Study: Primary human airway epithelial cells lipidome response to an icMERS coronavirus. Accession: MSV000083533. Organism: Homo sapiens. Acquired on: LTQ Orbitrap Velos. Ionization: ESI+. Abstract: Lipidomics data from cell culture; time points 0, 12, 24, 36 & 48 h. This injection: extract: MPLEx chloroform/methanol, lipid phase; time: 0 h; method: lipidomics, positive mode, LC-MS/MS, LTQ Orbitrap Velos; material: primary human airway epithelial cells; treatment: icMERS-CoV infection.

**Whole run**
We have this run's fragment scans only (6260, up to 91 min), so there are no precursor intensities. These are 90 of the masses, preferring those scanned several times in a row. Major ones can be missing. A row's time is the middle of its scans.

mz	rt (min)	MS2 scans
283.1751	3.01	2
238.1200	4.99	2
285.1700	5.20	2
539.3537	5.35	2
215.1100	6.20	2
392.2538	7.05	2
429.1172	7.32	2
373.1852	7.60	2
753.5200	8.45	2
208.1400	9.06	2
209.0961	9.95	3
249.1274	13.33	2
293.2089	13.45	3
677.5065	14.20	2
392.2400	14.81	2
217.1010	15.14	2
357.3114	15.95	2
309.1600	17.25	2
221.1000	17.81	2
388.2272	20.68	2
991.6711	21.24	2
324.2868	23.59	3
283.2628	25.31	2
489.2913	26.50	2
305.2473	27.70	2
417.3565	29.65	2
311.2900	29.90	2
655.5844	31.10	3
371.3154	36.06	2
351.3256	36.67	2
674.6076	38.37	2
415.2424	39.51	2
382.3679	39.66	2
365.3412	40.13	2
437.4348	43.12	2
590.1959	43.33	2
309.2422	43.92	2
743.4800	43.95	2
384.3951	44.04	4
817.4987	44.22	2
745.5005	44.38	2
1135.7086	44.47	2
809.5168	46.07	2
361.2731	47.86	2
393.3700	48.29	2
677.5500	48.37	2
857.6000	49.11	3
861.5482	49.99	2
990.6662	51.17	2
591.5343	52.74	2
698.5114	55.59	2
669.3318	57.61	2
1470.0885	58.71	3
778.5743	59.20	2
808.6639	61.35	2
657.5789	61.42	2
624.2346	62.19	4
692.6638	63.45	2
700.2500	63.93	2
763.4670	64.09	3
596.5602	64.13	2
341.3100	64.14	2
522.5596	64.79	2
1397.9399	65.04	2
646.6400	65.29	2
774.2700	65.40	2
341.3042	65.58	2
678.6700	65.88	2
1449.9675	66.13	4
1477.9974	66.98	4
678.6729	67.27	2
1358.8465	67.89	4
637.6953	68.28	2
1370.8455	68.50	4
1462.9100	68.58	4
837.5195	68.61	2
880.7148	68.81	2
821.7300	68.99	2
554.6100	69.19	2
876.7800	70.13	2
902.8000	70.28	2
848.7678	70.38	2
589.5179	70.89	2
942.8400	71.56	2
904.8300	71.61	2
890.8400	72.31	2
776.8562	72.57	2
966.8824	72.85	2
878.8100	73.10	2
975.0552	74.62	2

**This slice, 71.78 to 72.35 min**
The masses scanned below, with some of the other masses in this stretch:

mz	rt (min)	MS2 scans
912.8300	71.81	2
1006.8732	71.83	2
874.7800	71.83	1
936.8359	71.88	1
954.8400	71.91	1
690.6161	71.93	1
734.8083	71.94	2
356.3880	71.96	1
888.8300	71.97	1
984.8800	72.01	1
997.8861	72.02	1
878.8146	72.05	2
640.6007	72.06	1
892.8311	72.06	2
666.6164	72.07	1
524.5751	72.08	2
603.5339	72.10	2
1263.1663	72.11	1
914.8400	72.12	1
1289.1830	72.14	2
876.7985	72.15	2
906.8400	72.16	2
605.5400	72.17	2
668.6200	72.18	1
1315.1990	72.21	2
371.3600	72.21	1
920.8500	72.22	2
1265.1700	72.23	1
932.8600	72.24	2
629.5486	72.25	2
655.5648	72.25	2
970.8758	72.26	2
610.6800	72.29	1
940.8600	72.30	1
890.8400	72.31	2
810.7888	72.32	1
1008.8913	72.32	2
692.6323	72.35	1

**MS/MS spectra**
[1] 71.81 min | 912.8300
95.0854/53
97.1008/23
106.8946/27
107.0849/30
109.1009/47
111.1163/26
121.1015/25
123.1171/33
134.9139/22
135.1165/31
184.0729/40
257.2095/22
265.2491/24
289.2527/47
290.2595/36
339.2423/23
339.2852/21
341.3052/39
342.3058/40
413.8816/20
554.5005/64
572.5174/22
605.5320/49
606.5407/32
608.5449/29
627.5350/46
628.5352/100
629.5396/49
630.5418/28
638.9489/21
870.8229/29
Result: Neutral losses: C2H2O to 870.8229. By mass alone: 135.1165 C10H15+, 123.1171 C9H15+, 121.1015 C9H13+, 111.1163 C8H15+, 109.1009 C8H13+, 107.0849 C8H11+, 97.1008 C7H13+, 95.0854 C7H11+.

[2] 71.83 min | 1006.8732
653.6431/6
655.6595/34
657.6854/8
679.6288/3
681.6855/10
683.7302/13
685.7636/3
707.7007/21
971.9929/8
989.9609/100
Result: The ion is C65H116NO6+. A better scan would help confirm this. Much of the strong signal is not assigned to this ion.

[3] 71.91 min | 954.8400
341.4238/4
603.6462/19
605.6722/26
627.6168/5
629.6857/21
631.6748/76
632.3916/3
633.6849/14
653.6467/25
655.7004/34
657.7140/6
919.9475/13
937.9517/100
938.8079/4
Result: Tentative composition C61H112NO6+. A better scan would help confirm this. Confidence 0.88.
Peak formulas, by exact mass: 603.6462 = C42H83O+ | 631.6748 = C44H87O+

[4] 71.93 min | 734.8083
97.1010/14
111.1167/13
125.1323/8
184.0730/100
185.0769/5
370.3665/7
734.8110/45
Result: By mass alone: 125.1323 C9H17+, 111.1167 C8H15+, 97.1010 C7H13+.

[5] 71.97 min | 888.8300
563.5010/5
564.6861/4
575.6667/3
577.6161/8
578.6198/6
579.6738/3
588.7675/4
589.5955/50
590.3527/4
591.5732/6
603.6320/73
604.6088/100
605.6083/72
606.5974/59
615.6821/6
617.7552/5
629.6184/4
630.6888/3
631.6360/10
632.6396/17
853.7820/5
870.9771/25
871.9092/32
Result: Tentative composition C57H110NO5+. A better scan would help confirm this.

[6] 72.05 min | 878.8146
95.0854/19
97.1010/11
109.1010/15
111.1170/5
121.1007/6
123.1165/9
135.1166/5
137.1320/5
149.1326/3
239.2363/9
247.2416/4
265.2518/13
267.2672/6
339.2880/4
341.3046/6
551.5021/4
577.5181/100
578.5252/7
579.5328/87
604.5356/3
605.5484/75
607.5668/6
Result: [M+NH4]+ of TG 52:1, C55H104O6 (rule-based lipid annotation).
Peak formulas, by exact mass: 95.0854 = C7H11+ | 97.1010 = C7H13+ | 109.1010 = C8H13+ | 111.1170 = C8H15+ | 121.1007 = C9H13+ | 123.1165 = C9H15+ | 135.1166 = C10H15+ | 137.1320 = C10H17+ | 239.2363 = C16H31O+ | 265.2518 = C18H33O+ | 267.2672 = C18H35O+ | 341.3046 = C21H41O3+ | 577.5181 = C37H69O4+ | 579.5328 = C37H71O4+ | 605.5484 = C39H73O4+ | 607.5668 = C39H75O4+

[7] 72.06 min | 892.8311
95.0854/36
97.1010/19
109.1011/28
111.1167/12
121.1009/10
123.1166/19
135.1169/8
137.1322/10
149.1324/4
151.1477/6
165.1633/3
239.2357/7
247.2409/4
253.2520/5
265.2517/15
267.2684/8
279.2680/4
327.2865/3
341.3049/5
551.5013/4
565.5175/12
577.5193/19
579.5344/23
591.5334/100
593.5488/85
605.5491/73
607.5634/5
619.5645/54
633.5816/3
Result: Lipid: TG 53:1 (C56H106O6, [M+NH4]+).
Peak formulas, by exact mass: 95.0854 = C7H11+ | 97.1010 = C7H13+ | 109.1011 = C8H13+ | 111.1167 = C8H15+ | 121.1009 = C9H13+ | 123.1166 = C9H15+ | 135.1169 = C10H15+ | 137.1322 = C10H17+ | 149.1324 = C11H17+ | 151.1477 = C11H19+ | 239.2357 = C16H31O+ | 247.2409 = C18H31+ | 253.2520 = C17H33O+ | 265.2517 = C18H33O+ | 267.2684 = C18H35O+ | 341.3049 = C21H41O3+ | 565.5175 = C36H69O4+ | 577.5193 = C37H69O4+ | 579.5344 = C37H71O4+ | 591.5334 = C38H71O4+ | 593.5488 = C38H73O4+ | 605.5491 = C39H73O4+ | 607.5634 = C39H75O4+ | 619.5645 = C40H75O4+

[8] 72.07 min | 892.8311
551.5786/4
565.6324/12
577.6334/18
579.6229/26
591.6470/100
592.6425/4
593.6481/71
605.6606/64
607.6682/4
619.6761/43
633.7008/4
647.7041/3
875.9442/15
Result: Tentative composition C56H110NO6+. Confidence 0.78.
Peak formulas, by exact mass: 591.6470 = C41H83O+ | 605.6606 = C42H85O+ | 619.6761 = C43H87O+

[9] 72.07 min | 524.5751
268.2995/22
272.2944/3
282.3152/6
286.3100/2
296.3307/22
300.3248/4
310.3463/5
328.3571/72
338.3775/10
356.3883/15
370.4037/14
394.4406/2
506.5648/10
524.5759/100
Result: The ion is C35H74NO+. Confidence 0.98.
Peak formulas, by exact mass: 268.2995 = C18H38N+ | 282.3152 = C19H40N+ | 296.3307 = C20H42N+ | 300.3248 = C19H42NO+ | 310.3463 = C21H44N+ | 328.3571 = C21H46NO+ | 338.3775 = C23H48N+ | 356.3883 = C23H50NO+ | 370.4037 = C24H52NO+ | 506.5648 = C35H72N+ | 524.5759 = C35H74NO+ precursor

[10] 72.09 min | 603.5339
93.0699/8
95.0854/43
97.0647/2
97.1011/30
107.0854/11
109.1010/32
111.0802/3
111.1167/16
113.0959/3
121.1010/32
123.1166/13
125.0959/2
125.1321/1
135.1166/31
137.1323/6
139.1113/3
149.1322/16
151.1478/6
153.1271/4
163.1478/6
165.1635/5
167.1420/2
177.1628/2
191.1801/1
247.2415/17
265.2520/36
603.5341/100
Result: The ion is C39H71O4+. Confidence 1.00.
Peak formulas, by exact mass: 93.0699 = C7H9+ | 95.0854 = C7H11+ | 97.1011 = C7H13+ | 107.0854 = C8H11+ | 109.1010 = C8H13+ | 111.0802 = C7H11O+ | 111.1167 = C8H15+ | 113.0959 = C7H13O+ | 121.1010 = C9H13+ | 123.1166 = C9H15+ | 125.0959 = C8H13O+ | 135.1166 = C10H15+ | 137.1323 = C10H17+ | 139.1113 = C9H15O+ | 149.1322 = C11H17+ | 151.1478 = C11H19+ | 153.1271 = C10H17O+ | 163.1478 = C12H19+ | 165.1635 = C12H21+ | 177.1628 = C13H21+ | 247.2415 = C18H31+ | 265.2520 = C18H33O+ | 603.5341 = C39H71O4+ precursor

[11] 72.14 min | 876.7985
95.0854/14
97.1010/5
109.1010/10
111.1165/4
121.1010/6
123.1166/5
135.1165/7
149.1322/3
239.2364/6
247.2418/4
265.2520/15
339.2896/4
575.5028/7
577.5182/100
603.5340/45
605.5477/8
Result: Level 3: TG 52:2 | C55H102O6 | [M+NH4]+.
Peak formulas, by exact mass: 95.0854 = C7H11+ | 97.1010 = C7H13+ | 109.1010 = C8H13+ | 121.1010 = C9H13+ | 123.1166 = C9H15+ | 135.1165 = C10H15+ | 239.2364 = C16H31O+ | 247.2418 = C18H31+ | 265.2520 = C18H33O+ | 575.5028 = C37H67O4+ | 577.5182 = C37H69O4+ | 603.5340 = C39H71O4+ | 605.5477 = C39H73O4+

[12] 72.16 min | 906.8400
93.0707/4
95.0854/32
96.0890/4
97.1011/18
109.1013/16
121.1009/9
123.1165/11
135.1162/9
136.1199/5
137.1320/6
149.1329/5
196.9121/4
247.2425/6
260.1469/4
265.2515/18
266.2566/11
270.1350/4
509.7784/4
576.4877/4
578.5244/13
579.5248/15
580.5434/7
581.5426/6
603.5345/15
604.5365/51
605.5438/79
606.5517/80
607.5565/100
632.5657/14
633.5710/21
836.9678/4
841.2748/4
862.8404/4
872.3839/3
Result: Tentative composition C57H110NO6+. The selected precursor is its M+2 isotope peak. Confidence 0.68.

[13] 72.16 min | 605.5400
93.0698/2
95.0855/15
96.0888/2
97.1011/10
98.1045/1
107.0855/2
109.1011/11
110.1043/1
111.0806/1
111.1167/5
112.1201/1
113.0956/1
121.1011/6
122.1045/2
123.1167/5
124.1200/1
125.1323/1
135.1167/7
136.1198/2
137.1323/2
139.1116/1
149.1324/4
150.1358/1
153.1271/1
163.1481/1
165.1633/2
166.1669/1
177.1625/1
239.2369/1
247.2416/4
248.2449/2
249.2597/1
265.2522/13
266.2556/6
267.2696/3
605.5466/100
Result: Tentative composition C39H71O4+.

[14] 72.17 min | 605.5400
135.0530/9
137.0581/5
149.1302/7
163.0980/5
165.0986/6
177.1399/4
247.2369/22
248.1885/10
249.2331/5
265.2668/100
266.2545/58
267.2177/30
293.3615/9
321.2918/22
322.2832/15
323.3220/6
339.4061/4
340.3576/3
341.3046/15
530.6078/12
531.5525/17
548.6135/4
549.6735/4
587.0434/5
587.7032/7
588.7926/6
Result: Tentative composition C39H71O4+. The selected precursor is its M+2 isotope peak.

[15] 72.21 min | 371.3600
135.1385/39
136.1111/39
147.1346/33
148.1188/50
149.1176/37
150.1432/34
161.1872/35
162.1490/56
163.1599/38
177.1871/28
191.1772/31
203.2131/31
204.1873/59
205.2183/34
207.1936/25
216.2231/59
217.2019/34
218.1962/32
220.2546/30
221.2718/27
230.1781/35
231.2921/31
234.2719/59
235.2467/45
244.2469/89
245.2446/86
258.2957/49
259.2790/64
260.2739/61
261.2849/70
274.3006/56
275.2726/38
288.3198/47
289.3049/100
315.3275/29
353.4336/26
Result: By mass alone: 162.1490 C8H20NO2+, 149.1176 C7H17O3+.

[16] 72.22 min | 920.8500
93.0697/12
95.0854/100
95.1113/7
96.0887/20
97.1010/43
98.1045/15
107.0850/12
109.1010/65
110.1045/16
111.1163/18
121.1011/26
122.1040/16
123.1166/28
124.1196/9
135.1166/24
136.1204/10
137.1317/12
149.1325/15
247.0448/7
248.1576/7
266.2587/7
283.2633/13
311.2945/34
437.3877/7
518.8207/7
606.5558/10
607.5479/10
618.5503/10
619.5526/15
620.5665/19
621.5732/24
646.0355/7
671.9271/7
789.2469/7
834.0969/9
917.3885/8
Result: By mass alone: 149.1325 C11H17+, 137.1317 C10H17+, 135.1166 C10H15+, 123.1166 C9H15+, 121.1011 C9H13+, 111.1163 C8H15+, 109.1010 C8H13+, 107.0850 C8H11+, 97.1010 C7H13+, 95.0854 C7H11+, 93.0697 C7H9+.

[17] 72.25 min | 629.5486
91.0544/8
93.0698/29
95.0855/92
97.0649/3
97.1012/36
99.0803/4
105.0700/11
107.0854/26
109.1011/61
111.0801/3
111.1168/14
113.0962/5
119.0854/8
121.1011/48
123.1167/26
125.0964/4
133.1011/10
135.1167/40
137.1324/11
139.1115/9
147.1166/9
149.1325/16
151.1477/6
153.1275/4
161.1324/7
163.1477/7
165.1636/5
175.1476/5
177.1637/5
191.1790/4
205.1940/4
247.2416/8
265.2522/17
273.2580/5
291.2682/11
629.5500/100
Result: Tentative composition C41H73O4+.
Peak formulas, by exact mass: 91.0544 = C7H7+ | 93.0698 = C7H9+ | 95.0855 = C7H11+ | 97.1012 = C7H13+ | 99.0803 = C6H11O+ | 105.0700 = C8H9+ | 107.0854 = C8H11+ | 109.1011 = C8H13+ | 111.1168 = C8H15+ | 113.0962 = C7H13O+ | 119.0854 = C9H11+ | 121.1011 = C9H13+ | 123.1167 = C9H15+ | 133.1011 = C10H13+ | 135.1167 = C10H15+ | 137.1324 = C10H17+ | 139.1115 = C9H15O+ | 147.1166 = C11H15+ | 149.1325 = C11H17+ | 151.1477 = C11H19+ | 153.1275 = C10H17O+ | 161.1324 = C12H17+ | 163.1477 = C12H19+ | 165.1636 = C12H21+ | 175.1476 = C13H19+ | 177.1637 = C13H21+ | 205.1940 = C15H25+ | 247.2416 = C18H31+ | 265.2522 = C18H33O+ | 273.2580 = C20H33+ | 291.2682 = C20H35O+ | 629.5500 = C41H73O4+ precursor

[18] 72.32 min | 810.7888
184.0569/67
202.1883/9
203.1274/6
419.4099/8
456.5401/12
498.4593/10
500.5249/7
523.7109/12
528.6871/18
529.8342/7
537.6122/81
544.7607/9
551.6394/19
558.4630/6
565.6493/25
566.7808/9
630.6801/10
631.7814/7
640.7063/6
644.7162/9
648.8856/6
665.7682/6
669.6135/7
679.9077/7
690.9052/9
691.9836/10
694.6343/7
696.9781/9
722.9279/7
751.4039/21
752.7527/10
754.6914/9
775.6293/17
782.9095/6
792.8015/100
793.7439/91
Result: Tentative composition C51H104NO5+.

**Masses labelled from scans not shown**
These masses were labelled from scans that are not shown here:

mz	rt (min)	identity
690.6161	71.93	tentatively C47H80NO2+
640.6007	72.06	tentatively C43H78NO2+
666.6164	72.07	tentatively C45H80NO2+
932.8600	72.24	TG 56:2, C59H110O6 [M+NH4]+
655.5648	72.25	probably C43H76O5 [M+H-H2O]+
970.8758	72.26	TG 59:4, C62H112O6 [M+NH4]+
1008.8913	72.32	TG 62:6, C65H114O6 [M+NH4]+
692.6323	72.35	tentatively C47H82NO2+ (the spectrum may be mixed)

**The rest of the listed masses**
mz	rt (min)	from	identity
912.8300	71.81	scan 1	no label
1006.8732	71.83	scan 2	probably C65H116NO6+ (the spectrum may be mixed)
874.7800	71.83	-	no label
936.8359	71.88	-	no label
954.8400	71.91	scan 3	tentatively C61H112NO6+
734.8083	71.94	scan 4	no label
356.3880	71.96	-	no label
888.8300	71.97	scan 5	tentatively C57H110NO5+
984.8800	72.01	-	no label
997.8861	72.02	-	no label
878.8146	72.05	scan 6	TG 52:1, C55H104O6 [M+NH4]+
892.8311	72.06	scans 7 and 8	TG 53:1, C56H106O6 [M+NH4]+
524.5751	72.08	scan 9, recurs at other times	C35H74NO+ (perhaps background, or a peak's tail)
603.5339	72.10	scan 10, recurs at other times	C39H71O4+ (perhaps background, or a peak's tail)
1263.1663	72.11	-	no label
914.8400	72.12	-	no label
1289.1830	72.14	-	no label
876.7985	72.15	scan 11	TG 52:2, C55H102O6 [M+NH4]+
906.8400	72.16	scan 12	perhaps an isotope peak of C57H110NO6+
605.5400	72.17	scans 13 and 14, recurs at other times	perhaps an isotope peak of C39H71O4+ (perhaps background, or a peak's tail)
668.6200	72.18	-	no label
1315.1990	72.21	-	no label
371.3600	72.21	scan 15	no label
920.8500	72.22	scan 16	no label
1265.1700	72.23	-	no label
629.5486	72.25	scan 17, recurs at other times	tentatively C41H73O4+ (perhaps background, or a peak's tail)
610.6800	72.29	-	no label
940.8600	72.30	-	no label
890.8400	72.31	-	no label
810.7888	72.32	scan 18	tentatively C51H104NO5+